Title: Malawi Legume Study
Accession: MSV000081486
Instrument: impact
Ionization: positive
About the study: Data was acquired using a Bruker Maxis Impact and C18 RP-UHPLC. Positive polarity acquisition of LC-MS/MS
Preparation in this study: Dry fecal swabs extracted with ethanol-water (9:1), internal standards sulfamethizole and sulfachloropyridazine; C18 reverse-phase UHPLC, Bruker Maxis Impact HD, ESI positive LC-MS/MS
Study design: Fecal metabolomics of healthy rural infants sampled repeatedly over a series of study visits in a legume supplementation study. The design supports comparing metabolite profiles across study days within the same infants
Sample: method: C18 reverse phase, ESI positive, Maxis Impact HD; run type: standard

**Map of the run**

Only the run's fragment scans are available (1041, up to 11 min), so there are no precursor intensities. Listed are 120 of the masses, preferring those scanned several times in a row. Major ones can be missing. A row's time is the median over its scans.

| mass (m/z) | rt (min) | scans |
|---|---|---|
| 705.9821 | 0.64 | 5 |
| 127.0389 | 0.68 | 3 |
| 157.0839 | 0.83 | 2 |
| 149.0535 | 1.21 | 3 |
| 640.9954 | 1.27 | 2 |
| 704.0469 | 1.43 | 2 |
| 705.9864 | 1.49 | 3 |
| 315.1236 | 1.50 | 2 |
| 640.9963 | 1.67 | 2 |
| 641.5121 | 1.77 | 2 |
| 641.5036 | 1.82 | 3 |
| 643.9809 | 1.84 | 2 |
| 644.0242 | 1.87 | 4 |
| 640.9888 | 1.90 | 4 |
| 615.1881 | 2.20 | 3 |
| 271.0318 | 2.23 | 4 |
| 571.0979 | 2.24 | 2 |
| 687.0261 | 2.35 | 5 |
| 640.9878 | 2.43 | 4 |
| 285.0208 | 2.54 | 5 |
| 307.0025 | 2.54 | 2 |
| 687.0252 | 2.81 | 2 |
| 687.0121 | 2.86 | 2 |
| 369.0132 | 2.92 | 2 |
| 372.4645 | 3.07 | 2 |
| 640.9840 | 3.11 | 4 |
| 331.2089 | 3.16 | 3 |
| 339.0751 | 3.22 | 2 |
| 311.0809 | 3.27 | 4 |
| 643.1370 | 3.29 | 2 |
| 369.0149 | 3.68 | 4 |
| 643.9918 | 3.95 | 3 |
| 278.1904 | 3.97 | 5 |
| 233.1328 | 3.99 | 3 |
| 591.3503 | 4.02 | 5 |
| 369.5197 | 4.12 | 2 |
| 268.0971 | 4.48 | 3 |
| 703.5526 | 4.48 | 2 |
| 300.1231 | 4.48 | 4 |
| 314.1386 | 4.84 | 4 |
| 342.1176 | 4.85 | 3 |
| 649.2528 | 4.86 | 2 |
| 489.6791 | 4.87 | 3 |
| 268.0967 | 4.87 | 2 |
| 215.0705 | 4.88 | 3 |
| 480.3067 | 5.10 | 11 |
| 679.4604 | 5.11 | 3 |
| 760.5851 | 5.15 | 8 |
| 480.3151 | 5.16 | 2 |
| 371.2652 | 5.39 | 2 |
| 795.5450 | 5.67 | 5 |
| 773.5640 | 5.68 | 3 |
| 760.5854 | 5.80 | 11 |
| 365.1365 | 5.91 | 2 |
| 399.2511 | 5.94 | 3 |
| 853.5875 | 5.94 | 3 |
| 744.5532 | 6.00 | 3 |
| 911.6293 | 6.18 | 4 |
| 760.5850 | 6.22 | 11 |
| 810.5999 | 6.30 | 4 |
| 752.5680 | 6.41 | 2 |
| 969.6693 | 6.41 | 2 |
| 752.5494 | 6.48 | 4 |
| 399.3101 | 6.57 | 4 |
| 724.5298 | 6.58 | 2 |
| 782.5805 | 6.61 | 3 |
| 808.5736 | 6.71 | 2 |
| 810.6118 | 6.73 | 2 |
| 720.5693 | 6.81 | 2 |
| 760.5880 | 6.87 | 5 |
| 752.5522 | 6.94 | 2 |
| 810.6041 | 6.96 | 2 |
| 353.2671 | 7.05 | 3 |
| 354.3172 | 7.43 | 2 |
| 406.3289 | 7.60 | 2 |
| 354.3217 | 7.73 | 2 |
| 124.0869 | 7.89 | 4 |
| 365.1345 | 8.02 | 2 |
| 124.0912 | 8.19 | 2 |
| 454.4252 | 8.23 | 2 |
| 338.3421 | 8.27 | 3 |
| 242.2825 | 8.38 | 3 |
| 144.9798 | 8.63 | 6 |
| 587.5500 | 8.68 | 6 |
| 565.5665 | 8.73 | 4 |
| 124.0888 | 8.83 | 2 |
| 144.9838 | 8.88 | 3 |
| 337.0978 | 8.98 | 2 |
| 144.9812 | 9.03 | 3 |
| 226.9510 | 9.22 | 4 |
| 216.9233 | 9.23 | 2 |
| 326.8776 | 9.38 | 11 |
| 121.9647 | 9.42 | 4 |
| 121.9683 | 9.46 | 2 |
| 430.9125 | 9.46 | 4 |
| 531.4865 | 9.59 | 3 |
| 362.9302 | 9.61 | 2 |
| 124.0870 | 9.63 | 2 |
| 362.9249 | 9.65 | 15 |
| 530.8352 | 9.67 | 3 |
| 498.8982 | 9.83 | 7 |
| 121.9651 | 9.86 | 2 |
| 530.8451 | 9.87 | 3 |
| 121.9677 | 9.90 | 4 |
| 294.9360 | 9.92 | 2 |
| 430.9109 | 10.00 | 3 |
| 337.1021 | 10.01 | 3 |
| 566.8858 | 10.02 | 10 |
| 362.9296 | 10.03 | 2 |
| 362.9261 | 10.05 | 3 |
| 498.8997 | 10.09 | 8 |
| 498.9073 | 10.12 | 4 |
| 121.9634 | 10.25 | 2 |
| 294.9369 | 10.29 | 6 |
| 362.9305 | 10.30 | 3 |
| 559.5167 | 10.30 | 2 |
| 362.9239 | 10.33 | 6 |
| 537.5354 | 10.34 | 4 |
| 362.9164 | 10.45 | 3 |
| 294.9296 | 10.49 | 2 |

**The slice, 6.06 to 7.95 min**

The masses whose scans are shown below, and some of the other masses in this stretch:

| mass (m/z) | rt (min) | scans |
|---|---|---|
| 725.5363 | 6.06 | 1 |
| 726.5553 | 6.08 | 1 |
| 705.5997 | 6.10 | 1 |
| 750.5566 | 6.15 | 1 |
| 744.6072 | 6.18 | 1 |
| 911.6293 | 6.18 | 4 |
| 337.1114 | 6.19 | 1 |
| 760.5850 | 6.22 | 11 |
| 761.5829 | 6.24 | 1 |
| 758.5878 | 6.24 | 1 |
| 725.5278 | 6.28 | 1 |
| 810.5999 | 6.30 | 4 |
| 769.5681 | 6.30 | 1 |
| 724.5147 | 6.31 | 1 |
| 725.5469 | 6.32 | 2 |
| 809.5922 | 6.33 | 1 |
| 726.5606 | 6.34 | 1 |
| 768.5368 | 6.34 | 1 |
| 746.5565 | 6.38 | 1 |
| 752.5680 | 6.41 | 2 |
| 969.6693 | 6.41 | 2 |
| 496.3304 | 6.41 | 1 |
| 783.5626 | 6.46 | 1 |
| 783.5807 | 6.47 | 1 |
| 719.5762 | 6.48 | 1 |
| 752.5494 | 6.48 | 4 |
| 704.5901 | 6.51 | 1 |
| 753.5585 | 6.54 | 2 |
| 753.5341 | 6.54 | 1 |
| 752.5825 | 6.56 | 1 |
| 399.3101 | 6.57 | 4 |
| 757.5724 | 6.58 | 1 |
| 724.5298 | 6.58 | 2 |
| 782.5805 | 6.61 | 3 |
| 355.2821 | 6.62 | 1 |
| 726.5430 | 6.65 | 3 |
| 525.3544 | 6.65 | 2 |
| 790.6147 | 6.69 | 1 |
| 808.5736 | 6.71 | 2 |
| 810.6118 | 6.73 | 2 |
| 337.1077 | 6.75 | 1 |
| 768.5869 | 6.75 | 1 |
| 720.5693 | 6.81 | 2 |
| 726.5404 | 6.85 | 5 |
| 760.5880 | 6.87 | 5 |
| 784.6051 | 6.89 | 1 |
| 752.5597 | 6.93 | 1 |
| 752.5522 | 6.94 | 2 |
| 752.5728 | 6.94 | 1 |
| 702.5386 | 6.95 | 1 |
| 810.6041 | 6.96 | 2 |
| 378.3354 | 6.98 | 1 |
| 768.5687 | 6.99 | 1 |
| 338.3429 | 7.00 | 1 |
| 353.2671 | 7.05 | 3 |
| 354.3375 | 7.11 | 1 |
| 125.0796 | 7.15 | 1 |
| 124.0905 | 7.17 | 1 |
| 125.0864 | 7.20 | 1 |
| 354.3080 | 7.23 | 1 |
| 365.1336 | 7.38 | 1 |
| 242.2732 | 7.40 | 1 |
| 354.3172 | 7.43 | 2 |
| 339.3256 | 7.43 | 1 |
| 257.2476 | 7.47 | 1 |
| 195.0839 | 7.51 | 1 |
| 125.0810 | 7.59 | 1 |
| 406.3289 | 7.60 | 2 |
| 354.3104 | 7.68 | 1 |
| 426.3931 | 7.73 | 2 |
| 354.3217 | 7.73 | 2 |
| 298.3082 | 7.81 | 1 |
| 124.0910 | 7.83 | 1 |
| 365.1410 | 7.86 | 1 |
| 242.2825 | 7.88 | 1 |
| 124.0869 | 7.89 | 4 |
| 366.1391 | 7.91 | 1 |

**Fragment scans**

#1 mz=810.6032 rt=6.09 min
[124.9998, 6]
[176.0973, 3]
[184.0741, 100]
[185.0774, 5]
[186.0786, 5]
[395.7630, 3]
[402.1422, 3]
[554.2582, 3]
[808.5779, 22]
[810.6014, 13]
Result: Ion formula probably C44H86NNaO8P+. This ion alone may not settle the call.

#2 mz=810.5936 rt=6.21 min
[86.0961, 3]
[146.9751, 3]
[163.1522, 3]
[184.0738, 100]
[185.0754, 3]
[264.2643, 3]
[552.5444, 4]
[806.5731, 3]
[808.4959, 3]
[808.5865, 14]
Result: Ion formula probably C44H86NNaO8P+. This ion alone may not settle the call.
Fragment ions:
m/z 552.5444 C37H71NNa+

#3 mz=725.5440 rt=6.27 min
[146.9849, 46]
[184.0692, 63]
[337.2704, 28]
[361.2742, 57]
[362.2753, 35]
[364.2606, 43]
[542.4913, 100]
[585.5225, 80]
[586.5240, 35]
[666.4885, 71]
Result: Ion formula probably C40H79NaO7P+. This ion alone may not settle the call.
Fragment ions:
m/z 146.9849 C4H4O4P+
m/z 337.2704 C19H38NaO3+

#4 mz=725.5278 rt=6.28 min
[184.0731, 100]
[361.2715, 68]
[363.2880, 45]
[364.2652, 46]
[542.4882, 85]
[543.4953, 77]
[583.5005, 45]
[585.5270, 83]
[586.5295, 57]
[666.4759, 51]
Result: Ion formula probably C41H75NO7P+. What was isolated is the M+1 isotope of that ion.

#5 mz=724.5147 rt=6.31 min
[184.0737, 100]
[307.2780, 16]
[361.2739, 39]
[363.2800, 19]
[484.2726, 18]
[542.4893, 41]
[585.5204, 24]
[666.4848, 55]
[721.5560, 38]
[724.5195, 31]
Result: No confident match or formula.

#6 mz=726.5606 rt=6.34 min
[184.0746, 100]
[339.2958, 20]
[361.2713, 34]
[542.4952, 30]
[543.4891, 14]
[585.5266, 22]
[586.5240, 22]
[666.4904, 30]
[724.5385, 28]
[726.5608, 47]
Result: Not annotated.

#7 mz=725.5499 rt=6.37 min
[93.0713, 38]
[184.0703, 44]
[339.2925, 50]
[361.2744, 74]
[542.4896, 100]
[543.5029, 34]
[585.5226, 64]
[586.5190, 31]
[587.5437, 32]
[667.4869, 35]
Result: Not annotated.

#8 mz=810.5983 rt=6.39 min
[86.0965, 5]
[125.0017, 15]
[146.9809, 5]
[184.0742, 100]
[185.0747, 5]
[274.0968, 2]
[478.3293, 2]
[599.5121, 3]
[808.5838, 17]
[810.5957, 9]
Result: C46H85NO8P+; most likely C46H84NO8P as [M+H]+. No structure assigned.
Fragment ions:
m/z 86.0965 C5H12N+
m/z 184.0742 C5H15NO4P+
m/z 810.5957 C46H85NO8P+ precursor

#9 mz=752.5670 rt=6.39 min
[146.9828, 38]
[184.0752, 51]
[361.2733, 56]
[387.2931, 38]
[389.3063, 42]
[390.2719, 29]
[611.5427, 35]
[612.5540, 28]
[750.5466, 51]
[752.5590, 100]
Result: Formula candidates: C41H79NNaO9+ 0.12.

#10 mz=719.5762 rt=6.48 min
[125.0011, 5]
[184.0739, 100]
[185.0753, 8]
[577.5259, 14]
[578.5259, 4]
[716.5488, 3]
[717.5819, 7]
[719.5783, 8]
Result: C39H80N2O7P+; most likely C39H79N2O7P as [M+H]+. No structure assigned.
Fragment ions:
m/z 125.0011 C2H6O4P+
m/z 184.0739 C5H15NO4P+
m/z 578.5259 C33H73NO4P+
m/z 719.5783 C39H80N2O7P+ precursor

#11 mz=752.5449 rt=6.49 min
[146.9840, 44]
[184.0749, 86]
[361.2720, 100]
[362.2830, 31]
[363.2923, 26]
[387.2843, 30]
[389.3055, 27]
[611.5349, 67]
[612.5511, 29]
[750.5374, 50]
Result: Not annotated.

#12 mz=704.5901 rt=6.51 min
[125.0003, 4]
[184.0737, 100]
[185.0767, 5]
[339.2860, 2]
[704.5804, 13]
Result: Ion formula probably C40H83NO6P+.
Fragment ions:
m/z 184.0737 C5H15NO4P+

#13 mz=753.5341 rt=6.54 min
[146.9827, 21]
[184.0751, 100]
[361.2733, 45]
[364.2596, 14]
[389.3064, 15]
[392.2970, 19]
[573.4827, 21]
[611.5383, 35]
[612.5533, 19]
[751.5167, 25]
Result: No confident match or formula.

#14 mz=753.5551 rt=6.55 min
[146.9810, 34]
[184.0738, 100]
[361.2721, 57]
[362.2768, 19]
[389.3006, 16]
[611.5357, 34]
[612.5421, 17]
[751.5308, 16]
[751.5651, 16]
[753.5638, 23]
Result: Ion formula probably C42H78N2O7P+.
Fragment ions:
m/z 184.0738 C5H15NO4P+

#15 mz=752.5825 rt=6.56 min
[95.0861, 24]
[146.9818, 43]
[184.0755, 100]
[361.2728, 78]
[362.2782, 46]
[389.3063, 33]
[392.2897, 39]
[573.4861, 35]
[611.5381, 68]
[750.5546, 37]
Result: Small ions: 95.0861 C7H11+.

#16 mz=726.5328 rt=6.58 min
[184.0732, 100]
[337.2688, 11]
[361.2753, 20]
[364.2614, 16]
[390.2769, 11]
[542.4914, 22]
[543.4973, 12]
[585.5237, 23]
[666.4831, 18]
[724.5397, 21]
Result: Formula candidates: C44H72NO7+ 0.25.

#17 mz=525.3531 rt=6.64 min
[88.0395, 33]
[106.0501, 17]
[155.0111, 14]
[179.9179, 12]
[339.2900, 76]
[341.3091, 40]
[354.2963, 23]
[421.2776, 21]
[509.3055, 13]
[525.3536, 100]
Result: Small ions: 106.0501 C3H8NO3+, 88.0395 C3H6NO2+.

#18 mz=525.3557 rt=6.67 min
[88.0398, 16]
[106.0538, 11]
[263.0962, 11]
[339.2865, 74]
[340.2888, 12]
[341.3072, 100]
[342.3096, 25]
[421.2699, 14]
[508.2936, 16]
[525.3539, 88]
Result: Small ions: 88.0398 C3H6NO2+.

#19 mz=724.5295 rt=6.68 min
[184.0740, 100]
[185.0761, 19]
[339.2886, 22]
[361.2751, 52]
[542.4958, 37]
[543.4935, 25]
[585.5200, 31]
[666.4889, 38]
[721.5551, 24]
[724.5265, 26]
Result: Ion formula probably C41H75NO7P+.
Fragment ions:
m/z 184.0740 C5H15NO4P+
m/z 339.2886 C21H39O3+
m/z 361.2751 C23H37O3+
m/z 542.4958 C36H64NO2+
m/z 666.4889 C38H69NO6P+ (loss of C3H6O)
m/z 724.5265 C41H75NO7P+ precursor

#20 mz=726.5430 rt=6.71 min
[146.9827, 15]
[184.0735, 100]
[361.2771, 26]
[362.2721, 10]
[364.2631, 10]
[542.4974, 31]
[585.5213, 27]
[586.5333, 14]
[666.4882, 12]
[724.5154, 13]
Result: The ion is C41H77NO7P+.
Fragment ions:
m/z 184.0735 C5H15NO4P+
m/z 585.5213 C39H69O3+
m/z 586.5333 C35H73NO3P+
m/z 666.4882 C38H69NO6P+ (loss of C3H8O)

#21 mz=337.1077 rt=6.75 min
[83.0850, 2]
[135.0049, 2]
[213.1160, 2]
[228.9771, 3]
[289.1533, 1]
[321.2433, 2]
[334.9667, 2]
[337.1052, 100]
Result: Ion formula probably C18H18NaO5+. This ion alone may not settle the call.

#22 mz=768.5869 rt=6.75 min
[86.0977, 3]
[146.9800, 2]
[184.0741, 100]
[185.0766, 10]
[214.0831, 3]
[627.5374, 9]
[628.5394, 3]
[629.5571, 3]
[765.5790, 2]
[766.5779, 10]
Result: Ion formula probably C44H83NO7P+.
Fragment ions:
m/z 184.0741 C5H15NO4P+
m/z 627.5374 C41H71O4+

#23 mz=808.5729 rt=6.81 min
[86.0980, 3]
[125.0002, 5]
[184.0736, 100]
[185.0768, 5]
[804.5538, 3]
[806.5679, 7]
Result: C42H83NO11P+; most likely C42H82NO11P as [M+H]+. No structure assigned. Class: Glycerophospholipids.
Fragment ions:
m/z 125.0002 C2H6O4P+
m/z 184.0736 C5H15NO4P+

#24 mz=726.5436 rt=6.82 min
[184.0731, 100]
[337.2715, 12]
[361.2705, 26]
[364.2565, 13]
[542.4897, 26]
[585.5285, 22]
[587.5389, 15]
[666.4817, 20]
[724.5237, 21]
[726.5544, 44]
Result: Ion formula probably C41H77NO7P+.
Fragment ions:
m/z 184.0731 C5H15NO4P+
m/z 337.2715 C21H37O3+
m/z 585.5285 C39H69O3+
m/z 587.5389 C39H71O3+
m/z 666.4817 C38H69NO6P+ (loss of C3H8O)

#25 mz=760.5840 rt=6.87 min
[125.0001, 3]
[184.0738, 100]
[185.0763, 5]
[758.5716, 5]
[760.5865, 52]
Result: [M+H]+ of PC 34:1, C42H82NO8P (rule-based lipid annotation). Only the total of carbons and double bonds is known.
Fragment ions:
m/z 184.0738 C5H15NO4P+
m/z 760.5865 C42H83NO8P+ precursor

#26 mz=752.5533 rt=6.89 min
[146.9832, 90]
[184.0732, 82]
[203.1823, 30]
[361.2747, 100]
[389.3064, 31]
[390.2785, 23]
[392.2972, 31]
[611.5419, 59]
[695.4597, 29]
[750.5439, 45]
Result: Ion formula probably C43H79NO7P+. This scan alone may not settle the call.
Fragment ions:
m/z 146.9832 C4H4O4P+
m/z 184.0732 C5H15NO4P+
m/z 361.2747 C23H37O3+
m/z 389.3064 C25H41O3+
m/z 392.2972 C27H38NO+
m/z 611.5419 C41H71O3+

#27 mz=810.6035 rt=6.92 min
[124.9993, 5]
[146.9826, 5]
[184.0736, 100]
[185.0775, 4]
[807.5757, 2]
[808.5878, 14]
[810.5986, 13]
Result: C46H85NO8P+; most likely C46H84NO8P as [M+H]+. No structure assigned.
Fragment ions:
m/z 124.9993 C2H6O4P+
m/z 184.0736 C5H15NO4P+
m/z 810.5986 C46H85NO8P+ precursor

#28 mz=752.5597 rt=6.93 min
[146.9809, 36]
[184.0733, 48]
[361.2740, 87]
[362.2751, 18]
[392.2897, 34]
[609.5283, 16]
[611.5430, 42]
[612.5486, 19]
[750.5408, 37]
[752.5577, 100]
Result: Ion formula probably C43H79NO7P+.
Fragment ions:
m/z 184.0733 C5H15NO4P+
m/z 361.2740 C23H37O3+
m/z 392.2897 C20H43NO4P+
m/z 609.5283 C41H69O3+
m/z 611.5430 C41H71O3+
m/z 752.5577 C43H79NO7P+ precursor

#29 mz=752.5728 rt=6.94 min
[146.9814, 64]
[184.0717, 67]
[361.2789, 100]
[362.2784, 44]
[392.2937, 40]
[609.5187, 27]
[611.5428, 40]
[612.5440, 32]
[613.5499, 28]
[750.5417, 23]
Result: No annotation.

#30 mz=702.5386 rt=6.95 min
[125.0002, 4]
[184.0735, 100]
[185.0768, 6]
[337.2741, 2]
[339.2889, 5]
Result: Ion formula probably C39H77NO7P+.
Fragment ions:
m/z 184.0735 C5H15NO4P+
m/z 339.2889 C21H39O3+

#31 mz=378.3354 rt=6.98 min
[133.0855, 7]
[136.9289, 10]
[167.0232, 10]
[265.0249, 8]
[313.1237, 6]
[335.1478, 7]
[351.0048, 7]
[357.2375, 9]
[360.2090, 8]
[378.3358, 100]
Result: Ion formula probably C22H45NNaO2+. This ion alone may not settle the call.

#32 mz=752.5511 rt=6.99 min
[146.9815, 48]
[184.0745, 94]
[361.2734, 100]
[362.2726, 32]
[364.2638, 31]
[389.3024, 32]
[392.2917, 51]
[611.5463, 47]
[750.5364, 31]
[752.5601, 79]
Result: No annotation.

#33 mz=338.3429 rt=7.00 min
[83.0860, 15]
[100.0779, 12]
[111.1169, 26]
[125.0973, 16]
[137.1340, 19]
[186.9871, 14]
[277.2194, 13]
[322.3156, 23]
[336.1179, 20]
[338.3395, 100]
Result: The ion is C22H44NO+. This scan alone may not settle the call.

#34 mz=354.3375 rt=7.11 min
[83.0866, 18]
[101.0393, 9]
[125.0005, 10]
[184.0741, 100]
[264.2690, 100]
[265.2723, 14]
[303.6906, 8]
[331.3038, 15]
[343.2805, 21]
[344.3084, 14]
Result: Small ions: 101.0393 C8H5+, 83.0866 C6H11+.

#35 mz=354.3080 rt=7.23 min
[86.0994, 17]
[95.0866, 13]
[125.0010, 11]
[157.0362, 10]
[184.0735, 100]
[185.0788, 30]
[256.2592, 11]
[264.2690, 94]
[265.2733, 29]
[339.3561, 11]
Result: Small ions: 95.0866 C7H11+.

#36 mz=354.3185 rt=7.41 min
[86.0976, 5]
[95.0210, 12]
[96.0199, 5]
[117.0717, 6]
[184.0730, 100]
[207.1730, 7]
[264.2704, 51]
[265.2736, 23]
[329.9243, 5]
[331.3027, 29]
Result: Small ions: 86.0976 C5H12N+.

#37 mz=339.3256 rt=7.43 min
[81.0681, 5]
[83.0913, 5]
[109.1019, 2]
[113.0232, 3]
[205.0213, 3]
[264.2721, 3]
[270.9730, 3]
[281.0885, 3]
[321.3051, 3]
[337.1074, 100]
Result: The ion is C22H43O2+. This scan alone may not settle the call. Some main peaks are unassigned, so the spectrum may be mixed.

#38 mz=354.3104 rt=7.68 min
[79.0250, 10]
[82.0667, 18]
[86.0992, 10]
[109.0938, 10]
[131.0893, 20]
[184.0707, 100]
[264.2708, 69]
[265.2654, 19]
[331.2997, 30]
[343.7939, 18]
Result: Unknown.

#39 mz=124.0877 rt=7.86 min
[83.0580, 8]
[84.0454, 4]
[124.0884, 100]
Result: Ion formula probably C6H10N3+. This scan alone may not settle the call.

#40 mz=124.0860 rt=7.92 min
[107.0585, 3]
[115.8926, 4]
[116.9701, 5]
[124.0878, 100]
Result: The ion is C6H10N3+. This scan alone may not settle the call.

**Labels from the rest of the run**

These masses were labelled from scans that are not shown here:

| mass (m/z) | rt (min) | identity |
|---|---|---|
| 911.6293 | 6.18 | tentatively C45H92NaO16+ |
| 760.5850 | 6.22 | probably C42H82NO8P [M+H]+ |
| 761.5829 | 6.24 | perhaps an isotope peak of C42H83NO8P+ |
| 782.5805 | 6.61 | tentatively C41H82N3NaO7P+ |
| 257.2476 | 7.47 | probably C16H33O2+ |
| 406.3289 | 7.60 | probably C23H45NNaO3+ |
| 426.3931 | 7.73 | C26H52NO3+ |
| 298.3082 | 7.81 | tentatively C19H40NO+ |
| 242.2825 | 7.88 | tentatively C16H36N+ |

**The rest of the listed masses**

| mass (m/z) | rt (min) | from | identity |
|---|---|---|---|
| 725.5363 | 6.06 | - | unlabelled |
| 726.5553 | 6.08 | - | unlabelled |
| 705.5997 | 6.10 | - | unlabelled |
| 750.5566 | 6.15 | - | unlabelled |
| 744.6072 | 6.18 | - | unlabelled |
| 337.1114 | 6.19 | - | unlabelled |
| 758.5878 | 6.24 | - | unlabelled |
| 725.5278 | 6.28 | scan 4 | perhaps an isotope peak of C41H75NO7P+ |
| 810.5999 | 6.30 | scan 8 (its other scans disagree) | probably C46H84NO8P [M+H]+ |
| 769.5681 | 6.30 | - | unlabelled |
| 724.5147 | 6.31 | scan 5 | unlabelled |
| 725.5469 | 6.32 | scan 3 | tentatively C40H79NaO7P+ |
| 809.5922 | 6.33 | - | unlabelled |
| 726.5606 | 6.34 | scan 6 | unlabelled |
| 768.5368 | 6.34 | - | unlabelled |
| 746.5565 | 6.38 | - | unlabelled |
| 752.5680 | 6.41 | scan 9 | unlabelled |
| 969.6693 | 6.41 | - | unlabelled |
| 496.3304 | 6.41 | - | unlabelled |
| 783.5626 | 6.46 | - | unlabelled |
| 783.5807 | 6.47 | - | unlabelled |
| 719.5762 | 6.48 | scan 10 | probably C39H79N2O7P [M+H]+ |
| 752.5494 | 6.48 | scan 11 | unlabelled |
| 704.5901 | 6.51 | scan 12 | tentatively C40H83NO6P+ |
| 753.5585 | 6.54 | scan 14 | tentatively C42H78N2O7P+ |
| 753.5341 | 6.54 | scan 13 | unlabelled |
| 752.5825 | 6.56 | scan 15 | unlabelled |
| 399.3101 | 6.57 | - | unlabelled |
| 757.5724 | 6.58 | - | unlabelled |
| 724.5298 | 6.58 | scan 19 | tentatively C41H75NO7P+ |
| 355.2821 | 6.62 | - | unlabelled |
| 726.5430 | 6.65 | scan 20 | C41H77NO7P+ |
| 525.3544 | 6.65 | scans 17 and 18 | unlabelled |
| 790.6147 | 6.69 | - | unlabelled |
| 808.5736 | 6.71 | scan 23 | probably C42H82NO11P [M+H]+ |
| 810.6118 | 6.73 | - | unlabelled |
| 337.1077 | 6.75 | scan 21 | tentatively C18H18NaO5+ |
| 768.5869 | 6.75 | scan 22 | tentatively C44H83NO7P+ |
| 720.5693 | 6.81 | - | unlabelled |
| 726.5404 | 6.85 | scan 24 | tentatively C41H77NO7P+ |
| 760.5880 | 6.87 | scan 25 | PC 34:1, C42H82NO8P [M+H]+ |
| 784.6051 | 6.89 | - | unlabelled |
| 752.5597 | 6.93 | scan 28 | tentatively C43H79NO7P+ |
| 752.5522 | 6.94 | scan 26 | tentatively C43H79NO7P+ |
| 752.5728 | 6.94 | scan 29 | unlabelled |
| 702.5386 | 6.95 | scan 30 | tentatively C39H77NO7P+ |
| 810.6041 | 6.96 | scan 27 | probably C46H84NO8P [M+H]+ |
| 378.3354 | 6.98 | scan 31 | tentatively C22H45NNaO2+ |
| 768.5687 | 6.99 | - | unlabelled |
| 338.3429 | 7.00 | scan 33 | probably C22H44NO+ |
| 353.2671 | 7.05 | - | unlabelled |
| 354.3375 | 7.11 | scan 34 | unlabelled |
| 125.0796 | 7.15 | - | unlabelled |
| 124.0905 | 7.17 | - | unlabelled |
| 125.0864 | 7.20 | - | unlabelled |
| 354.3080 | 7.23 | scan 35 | unlabelled |
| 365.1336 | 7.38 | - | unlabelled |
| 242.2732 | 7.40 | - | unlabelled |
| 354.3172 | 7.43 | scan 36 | unlabelled |
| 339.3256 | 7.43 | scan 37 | probably C22H43O2+ (the spectrum may be mixed) |
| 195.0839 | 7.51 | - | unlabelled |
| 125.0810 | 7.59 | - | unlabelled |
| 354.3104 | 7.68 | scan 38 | unlabelled |
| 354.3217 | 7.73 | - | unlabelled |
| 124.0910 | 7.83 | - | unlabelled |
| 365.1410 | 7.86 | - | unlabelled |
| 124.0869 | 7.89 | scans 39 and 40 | tentatively C6H10N3+ |
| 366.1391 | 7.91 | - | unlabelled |